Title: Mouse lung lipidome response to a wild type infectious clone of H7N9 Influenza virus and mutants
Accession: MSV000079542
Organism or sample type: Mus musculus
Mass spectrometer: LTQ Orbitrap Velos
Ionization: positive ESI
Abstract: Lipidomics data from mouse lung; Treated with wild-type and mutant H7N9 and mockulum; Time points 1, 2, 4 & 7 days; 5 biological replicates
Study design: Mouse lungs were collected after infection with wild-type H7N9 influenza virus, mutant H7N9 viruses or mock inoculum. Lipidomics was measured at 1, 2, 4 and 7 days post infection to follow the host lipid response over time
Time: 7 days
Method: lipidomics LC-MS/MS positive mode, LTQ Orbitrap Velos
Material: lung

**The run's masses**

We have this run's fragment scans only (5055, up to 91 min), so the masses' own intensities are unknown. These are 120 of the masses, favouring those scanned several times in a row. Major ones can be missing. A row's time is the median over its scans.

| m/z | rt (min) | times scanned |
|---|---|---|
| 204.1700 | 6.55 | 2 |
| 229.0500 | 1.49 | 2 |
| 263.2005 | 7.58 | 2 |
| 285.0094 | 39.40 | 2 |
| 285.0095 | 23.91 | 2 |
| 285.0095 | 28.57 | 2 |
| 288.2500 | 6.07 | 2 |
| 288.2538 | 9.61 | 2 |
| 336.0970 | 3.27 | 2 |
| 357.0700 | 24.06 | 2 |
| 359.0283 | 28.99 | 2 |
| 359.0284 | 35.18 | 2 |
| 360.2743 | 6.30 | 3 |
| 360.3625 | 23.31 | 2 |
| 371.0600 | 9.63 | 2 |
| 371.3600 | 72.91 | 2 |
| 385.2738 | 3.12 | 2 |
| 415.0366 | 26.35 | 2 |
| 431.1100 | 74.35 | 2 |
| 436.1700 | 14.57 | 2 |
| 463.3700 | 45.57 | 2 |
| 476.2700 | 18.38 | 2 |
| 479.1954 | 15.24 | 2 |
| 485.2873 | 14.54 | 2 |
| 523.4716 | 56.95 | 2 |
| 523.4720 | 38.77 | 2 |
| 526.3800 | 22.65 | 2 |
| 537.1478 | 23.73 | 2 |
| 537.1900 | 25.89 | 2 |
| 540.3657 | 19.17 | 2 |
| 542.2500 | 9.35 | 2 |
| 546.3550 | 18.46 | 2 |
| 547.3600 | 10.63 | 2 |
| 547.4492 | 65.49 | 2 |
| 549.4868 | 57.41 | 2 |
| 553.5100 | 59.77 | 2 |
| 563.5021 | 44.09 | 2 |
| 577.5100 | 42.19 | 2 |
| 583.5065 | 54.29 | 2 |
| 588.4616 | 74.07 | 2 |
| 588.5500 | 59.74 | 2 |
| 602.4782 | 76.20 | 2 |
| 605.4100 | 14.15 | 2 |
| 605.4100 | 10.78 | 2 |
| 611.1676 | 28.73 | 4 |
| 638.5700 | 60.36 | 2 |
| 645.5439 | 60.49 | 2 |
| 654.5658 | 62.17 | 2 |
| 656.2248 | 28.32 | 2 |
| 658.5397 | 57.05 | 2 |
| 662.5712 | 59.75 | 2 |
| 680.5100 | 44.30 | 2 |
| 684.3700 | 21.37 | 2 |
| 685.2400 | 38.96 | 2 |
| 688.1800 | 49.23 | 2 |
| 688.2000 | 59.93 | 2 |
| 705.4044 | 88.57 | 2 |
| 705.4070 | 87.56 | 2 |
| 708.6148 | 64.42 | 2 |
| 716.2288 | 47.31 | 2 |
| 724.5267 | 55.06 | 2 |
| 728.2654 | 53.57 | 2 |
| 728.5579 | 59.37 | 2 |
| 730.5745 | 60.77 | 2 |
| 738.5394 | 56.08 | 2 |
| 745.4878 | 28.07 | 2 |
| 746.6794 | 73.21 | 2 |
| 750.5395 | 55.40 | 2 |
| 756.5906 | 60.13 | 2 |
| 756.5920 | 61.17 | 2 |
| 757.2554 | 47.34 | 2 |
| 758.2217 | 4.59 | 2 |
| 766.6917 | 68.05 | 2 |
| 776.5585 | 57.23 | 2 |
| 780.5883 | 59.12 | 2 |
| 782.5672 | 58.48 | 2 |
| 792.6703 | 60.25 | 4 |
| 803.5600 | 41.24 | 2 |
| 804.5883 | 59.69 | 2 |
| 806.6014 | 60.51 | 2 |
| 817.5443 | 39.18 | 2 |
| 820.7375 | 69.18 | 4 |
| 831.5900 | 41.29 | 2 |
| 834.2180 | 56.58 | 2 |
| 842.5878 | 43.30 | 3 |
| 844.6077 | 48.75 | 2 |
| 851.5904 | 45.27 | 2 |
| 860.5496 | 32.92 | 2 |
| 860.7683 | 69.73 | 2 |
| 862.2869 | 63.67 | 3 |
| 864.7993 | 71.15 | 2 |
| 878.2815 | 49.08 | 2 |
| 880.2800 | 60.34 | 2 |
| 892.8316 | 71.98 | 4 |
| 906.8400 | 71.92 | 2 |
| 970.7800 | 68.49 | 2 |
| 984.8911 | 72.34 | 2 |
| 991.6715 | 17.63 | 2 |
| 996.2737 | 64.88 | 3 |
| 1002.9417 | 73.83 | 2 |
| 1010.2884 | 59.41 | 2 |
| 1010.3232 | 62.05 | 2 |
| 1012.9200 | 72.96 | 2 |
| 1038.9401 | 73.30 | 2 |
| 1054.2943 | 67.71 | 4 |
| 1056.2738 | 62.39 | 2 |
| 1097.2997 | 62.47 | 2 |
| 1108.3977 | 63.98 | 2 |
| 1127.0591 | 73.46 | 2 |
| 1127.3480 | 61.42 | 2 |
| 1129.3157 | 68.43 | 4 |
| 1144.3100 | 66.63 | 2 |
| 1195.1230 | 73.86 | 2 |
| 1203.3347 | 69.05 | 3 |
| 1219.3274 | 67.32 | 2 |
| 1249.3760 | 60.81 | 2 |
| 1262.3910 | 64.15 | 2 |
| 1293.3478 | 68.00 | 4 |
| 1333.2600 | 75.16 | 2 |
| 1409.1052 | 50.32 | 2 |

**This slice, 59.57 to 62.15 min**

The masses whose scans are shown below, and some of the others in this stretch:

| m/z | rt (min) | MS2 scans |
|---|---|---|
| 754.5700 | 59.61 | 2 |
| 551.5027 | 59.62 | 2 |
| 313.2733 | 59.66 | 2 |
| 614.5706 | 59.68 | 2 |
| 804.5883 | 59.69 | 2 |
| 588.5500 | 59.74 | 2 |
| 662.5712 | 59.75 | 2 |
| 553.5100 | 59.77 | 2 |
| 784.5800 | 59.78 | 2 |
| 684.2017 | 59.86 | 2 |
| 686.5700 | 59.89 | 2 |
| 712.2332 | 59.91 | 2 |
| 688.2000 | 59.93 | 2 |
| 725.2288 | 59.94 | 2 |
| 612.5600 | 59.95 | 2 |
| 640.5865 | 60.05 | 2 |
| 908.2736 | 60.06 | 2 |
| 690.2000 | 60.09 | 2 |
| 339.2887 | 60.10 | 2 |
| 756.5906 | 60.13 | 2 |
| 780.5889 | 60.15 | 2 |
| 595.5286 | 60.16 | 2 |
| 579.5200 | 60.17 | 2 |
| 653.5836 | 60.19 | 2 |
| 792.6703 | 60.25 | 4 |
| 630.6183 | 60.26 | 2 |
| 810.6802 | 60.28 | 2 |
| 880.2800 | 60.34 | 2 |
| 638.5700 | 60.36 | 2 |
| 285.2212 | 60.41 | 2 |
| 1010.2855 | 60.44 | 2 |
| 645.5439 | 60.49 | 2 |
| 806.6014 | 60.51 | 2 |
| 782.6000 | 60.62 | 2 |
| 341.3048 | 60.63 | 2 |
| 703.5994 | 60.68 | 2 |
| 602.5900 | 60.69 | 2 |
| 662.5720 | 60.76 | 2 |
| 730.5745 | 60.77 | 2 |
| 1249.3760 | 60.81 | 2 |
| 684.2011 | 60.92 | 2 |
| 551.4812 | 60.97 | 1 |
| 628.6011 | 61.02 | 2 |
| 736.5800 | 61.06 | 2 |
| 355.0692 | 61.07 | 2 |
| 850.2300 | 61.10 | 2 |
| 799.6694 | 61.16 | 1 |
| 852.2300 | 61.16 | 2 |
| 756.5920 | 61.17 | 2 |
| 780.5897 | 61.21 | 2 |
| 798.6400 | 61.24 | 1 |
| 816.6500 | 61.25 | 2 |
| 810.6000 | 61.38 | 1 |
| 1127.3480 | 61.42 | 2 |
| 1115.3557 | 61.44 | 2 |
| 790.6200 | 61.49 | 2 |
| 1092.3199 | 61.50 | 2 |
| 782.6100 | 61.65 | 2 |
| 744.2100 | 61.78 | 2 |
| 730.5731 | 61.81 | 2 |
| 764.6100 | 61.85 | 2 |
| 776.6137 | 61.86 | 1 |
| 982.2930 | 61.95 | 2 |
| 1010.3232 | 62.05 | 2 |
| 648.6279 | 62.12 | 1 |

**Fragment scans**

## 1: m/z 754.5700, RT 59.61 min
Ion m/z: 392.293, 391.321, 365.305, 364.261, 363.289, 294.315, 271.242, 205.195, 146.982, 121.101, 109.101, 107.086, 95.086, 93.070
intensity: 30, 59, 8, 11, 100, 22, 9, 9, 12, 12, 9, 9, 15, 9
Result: Ion formula C43H81NO7P+; adduct and structure open. (p = 1.00). Likely class: Glycerophospholipids.
Fragment ions:
392.293 C20H43NO4P+
391.321 C25H43O3+
365.305 C23H41O3+
364.261 C18H39NO4P+
363.289 C23H39O3+
294.315 C20H40N+
271.242 C20H31+
205.195 C15H25+
121.101 C9H13+
109.101 C8H13+
107.086 C8H11+
95.086 C7H11+
93.070 C7H9+

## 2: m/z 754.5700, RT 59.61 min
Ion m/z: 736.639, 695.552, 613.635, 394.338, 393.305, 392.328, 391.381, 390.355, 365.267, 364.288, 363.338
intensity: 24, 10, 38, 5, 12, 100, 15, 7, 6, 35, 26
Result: Ion formula C43H81NO7P+; adduct and structure open. This scan alone may not settle the call. (p = 0.98).
Fragment ions:
392.328 C21H47NO3P+

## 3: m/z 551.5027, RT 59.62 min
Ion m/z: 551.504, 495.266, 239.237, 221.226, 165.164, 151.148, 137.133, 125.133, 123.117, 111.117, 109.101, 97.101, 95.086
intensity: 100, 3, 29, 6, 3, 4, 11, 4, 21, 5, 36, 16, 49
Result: Ion formula C35H67O4+; adduct and structure open. (p = 1.00).
Fragment ions:
551.504 precursor
239.237 C16H31O+
221.226 C16H29+
165.164 C12H21+
151.148 C11H19+
137.133 C10H17+
125.133 C9H17+
123.117 C9H15+
111.117 C8H15+
109.101 C8H13+
97.101 C7H13+
95.086 C7H11+

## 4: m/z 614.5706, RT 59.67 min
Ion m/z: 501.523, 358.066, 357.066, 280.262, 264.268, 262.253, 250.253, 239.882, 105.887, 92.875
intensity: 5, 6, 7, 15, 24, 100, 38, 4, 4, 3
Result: Probably Cer 37:0;O4, C37H75NO5, as [M+H]+. This scan alone may not settle the call. (p = 0.70).
Fragment ions:
280.262 C18H34NO+
264.268 C18H34N+
262.253 C18H32N+
250.253 C17H32N+

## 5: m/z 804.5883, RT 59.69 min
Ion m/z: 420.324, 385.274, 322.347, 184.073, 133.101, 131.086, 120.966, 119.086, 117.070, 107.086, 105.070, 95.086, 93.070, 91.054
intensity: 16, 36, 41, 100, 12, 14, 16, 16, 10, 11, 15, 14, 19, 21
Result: Ion formula C47H83NO7P+; adduct and structure open. (p = 1.00).
Fragment ions:
420.324 C22H47NO4P+
385.274 C25H37O3+
322.347 C22H44N+
184.073 C5H15NO4P+
133.101 C10H13+
131.086 C10H11+
119.086 C9H11+
117.070 C9H9+
107.086 C8H11+
105.070 C8H9+
95.086 C7H11+
93.070 C7H9+
91.054 C7H7+

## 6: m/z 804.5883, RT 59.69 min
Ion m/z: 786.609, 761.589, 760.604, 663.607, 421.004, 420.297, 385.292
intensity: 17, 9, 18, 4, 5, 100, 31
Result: Ion formula C47H83NO7P+; adduct and structure open. This scan alone may not settle the call.

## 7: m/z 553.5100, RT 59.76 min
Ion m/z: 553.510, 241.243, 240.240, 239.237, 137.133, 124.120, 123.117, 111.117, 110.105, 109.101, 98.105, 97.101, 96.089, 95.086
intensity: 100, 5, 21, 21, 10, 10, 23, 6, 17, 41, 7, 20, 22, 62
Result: Small ions: 137.133 C10H17+, 123.117 C9H15+, 111.117 C8H15+, 109.101 C8H13+, 97.101 C7H13+, 95.086 C7H11+.

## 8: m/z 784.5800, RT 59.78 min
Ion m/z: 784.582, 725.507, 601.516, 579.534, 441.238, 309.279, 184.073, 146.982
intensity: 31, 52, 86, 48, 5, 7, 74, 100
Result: Ion formula probably C42H84NNaO8P+. (p = 0.63).
Fragment ions:
784.582 precursor
725.507 C39H75NaO8P+
441.238 C21H39NaO6P+
309.279 C20H37O2+
146.982 C2H5NaO4P+

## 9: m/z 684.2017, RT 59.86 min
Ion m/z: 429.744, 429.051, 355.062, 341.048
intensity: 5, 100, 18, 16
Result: Likely siloxane background ion. This scan alone may not settle the call. (p = 0.93)

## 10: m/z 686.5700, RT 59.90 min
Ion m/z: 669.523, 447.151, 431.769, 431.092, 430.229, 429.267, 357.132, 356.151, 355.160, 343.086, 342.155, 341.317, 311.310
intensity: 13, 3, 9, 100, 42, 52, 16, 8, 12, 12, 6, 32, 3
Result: Ion formula C43H76NO5+; adduct and structure open. This scan alone may not settle the call. Some main peaks are unassigned, so the spectrum may be mixed.

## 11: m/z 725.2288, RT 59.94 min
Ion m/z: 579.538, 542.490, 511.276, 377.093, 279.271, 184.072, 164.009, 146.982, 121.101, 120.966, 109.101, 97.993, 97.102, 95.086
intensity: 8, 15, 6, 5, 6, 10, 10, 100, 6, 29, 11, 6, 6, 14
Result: Small ions: 121.101 C9H13+, 109.101 C8H13+, 97.102 C7H13+, 95.086 C7H11+.

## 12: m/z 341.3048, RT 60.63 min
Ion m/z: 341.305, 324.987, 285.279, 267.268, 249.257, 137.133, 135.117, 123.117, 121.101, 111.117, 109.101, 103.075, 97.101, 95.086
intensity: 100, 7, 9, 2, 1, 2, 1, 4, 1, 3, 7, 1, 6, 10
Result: Ion formula C21H41O3+; adduct and structure open. (p = 1.00).
Fragment ions:
341.305 precursor
285.279 C18H37O2+
267.268 C18H35O+
249.257 C18H33+
137.133 C10H17+
135.117 C10H15+
123.117 C9H15+
121.101 C9H13+
111.117 C8H15+
109.101 C8H13+
103.075 C5H11O2+
97.101 C7H13+
95.086 C7H11+

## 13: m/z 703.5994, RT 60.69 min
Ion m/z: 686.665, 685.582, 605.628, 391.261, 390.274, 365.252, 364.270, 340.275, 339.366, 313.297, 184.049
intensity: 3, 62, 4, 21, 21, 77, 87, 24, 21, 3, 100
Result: Ion formula probably C43H79N2O5+. This ion alone may not settle the call.

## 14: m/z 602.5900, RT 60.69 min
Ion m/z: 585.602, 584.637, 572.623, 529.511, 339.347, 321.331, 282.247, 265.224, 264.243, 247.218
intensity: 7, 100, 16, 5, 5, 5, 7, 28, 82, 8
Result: Ion formula C40H76NO2+; adduct and structure open. This scan alone may not settle the call. Some main peaks are unassigned, so the spectrum may be mixed.

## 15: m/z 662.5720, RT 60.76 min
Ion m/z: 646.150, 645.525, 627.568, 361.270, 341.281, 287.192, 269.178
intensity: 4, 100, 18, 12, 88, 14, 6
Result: Ion formula C41H76NO5+; adduct and structure open. This scan alone may not settle the call. Some main peaks are unassigned, so the spectrum may be mixed.

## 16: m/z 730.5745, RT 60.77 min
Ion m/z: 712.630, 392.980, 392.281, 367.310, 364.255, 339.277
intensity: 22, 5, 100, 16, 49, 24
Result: Ion formula C41H81NO7P+; adduct and structure open. This scan alone may not settle the call. (p = 0.94).
Fragment ions:
392.281 C23H38NO4+

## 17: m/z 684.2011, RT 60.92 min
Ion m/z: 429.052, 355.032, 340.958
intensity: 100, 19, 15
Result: Likely siloxane background ion. This scan alone may not settle the call. (p = 0.93)

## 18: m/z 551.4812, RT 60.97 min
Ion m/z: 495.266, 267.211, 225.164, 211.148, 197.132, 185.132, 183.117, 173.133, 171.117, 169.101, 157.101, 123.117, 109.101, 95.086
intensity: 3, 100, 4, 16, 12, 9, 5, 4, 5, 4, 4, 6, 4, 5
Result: Ion formula probably C38H63O2+. (p = 0.55).
Fragment ions:
267.211 C20H27+
211.148 C16H19+
197.132 C15H17+
185.132 C14H17+
183.117 C14H15+
171.117 C13H15+
169.101 C13H13+
123.117 C9H15+
109.101 C8H13+
95.086 C7H11+
Chance of each structure for C38H62O2 [M+H]+:
CCCCCCCCCCCCCCCCCC(=O)OCC=C(C)C=CC=C(C)C=CC1=C(C)C=CCC1(C)C (in silico) 18%
none of these 82%

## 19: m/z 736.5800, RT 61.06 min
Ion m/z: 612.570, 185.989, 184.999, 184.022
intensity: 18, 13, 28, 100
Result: Ion formula probably C40H83NO8P+. This scan alone may not settle the call.

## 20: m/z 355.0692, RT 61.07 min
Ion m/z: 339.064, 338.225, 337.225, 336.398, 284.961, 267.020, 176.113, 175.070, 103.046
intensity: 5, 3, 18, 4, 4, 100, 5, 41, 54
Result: Likely siloxane background ion. This scan alone may not settle the call. (p = 0.93)

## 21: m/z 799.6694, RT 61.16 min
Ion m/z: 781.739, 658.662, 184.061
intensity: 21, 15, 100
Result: Ion formula probably C46H92N2O6P+. This scan alone may not settle the call.

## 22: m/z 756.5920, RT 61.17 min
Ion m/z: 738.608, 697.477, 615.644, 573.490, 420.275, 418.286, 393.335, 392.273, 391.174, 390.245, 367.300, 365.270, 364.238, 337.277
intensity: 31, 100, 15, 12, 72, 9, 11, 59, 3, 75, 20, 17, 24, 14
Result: Ion formula probably C43H83NO7P+. This scan alone may not settle the call. (p = 0.71).
Fragment ions:
573.490 C37H65O4+
393.335 C25H45O3+
367.300 C26H39O+
365.270 C22H37O4+
337.277 C24H35N+•

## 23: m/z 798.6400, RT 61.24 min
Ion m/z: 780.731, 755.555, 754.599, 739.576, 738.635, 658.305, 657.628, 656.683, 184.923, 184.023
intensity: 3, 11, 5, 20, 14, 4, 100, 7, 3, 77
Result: Ion formula probably C46H89NO7P+. This ion alone may not settle the call.

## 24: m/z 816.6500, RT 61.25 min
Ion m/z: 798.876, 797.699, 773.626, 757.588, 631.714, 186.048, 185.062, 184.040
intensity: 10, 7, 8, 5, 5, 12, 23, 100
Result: Likely formula C46H90NO8P ([M+H]+, ion C46H91NO8P+). This scan alone may not settle the call. (p = 0.93).
Fragment ions:
631.714 C45H91+
184.040 C11H6NO2+

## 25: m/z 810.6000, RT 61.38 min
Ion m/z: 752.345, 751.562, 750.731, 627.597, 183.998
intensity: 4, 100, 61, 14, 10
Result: Ion formula probably C46H85NO8P+. (p = 0.83).
Fragment ions:
751.562 C44H80O7P+

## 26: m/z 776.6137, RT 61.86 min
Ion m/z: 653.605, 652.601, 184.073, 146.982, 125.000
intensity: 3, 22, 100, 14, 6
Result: Likely formula C43H86NO8P ([M+H]+, ion C43H87NO8P+). (p = 0.95).
Fragment ions:
184.073 C5H15NO4P+
125.000 C2H6O4P+

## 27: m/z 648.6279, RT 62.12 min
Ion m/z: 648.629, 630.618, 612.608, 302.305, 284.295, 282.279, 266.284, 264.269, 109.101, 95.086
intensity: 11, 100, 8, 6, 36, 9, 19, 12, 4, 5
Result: Likely formula C42H81NO3 ([M+H]+, ion C42H82NO3+). (p = 0.98).
Fragment ions:
648.629 precursor
630.618 C42H80NO2+
612.608 C42H78NO+
302.305 C18H40NO2+
284.295 C18H38NO+
282.279 C18H36NO+
266.284 C18H36N+
264.269 C18H34N+
109.101 C8H13+
95.086 C7H11+

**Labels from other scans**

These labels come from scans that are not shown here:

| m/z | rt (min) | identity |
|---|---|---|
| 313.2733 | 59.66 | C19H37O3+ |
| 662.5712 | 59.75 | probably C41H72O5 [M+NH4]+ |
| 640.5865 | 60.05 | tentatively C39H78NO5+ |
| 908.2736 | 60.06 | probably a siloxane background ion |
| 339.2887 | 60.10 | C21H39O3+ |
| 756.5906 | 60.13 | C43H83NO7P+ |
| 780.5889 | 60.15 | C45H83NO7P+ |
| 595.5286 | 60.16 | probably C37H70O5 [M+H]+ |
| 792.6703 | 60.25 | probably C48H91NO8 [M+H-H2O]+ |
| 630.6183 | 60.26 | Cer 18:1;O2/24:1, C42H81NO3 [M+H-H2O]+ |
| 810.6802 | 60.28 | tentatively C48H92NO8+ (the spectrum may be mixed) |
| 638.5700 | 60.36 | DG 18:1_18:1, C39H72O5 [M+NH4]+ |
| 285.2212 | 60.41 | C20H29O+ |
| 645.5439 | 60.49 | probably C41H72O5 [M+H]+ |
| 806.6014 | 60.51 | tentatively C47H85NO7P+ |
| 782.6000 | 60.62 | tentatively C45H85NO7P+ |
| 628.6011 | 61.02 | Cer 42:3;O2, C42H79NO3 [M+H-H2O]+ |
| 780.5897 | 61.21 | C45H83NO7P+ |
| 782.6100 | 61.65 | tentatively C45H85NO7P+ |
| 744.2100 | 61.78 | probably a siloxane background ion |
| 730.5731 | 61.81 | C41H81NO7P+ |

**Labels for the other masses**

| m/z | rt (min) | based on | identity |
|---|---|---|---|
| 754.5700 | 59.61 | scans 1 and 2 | C43H81NO7P+ |
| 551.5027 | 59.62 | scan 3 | C35H67O4+ |
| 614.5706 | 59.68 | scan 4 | likely Cer 37:0;O4, C37H75NO5 [M+H]+ |
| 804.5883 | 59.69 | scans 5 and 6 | C47H83NO7P+ |
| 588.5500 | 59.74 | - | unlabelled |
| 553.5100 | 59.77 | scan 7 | unlabelled |
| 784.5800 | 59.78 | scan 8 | tentatively C42H84NNaO8P+ |
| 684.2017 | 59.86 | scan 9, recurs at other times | probably a siloxane background ion (perhaps background, or a peak's tail) |
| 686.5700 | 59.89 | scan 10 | probably C43H76NO5+ (the spectrum may be mixed) |
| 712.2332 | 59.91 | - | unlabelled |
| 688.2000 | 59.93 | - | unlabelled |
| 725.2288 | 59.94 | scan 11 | unlabelled |
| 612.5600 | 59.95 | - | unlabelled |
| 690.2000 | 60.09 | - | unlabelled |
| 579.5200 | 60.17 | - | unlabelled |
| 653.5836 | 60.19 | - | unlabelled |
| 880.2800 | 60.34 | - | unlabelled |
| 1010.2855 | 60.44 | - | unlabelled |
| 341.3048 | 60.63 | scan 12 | C21H41O3+ |
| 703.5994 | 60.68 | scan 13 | tentatively C43H79N2O5+ |
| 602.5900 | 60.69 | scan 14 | probably C40H76NO2+ (the spectrum may be mixed) |
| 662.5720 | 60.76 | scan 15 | probably C41H76NO5+ (the spectrum may be mixed) |
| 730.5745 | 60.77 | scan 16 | probably C41H81NO7P+ |
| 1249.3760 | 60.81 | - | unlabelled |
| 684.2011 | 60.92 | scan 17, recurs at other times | probably a siloxane background ion (perhaps background, or a peak's tail) |
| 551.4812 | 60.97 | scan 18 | tentatively C38H63O2+ |
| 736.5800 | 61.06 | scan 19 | tentatively C40H83NO8P+ |
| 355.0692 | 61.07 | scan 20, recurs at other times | probably a siloxane background ion (perhaps background, or a peak's tail) |
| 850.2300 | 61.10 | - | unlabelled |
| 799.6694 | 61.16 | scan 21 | tentatively C46H92N2O6P+ |
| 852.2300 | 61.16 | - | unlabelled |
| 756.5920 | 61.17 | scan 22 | tentatively C43H83NO7P+ |
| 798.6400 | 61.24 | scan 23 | tentatively C46H89NO7P+ |
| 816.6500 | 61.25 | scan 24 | probably C46H90NO8P [M+H]+ |
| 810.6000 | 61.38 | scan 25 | tentatively C46H85NO8P+ |
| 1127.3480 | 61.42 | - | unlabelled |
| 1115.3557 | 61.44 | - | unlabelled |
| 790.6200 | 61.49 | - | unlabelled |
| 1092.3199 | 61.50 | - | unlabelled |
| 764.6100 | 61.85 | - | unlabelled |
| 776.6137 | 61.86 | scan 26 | probably C43H86NO8P [M+H]+ |
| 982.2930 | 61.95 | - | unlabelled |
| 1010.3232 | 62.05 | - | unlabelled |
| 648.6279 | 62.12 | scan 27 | probably C42H81NO3 [M+H]+ |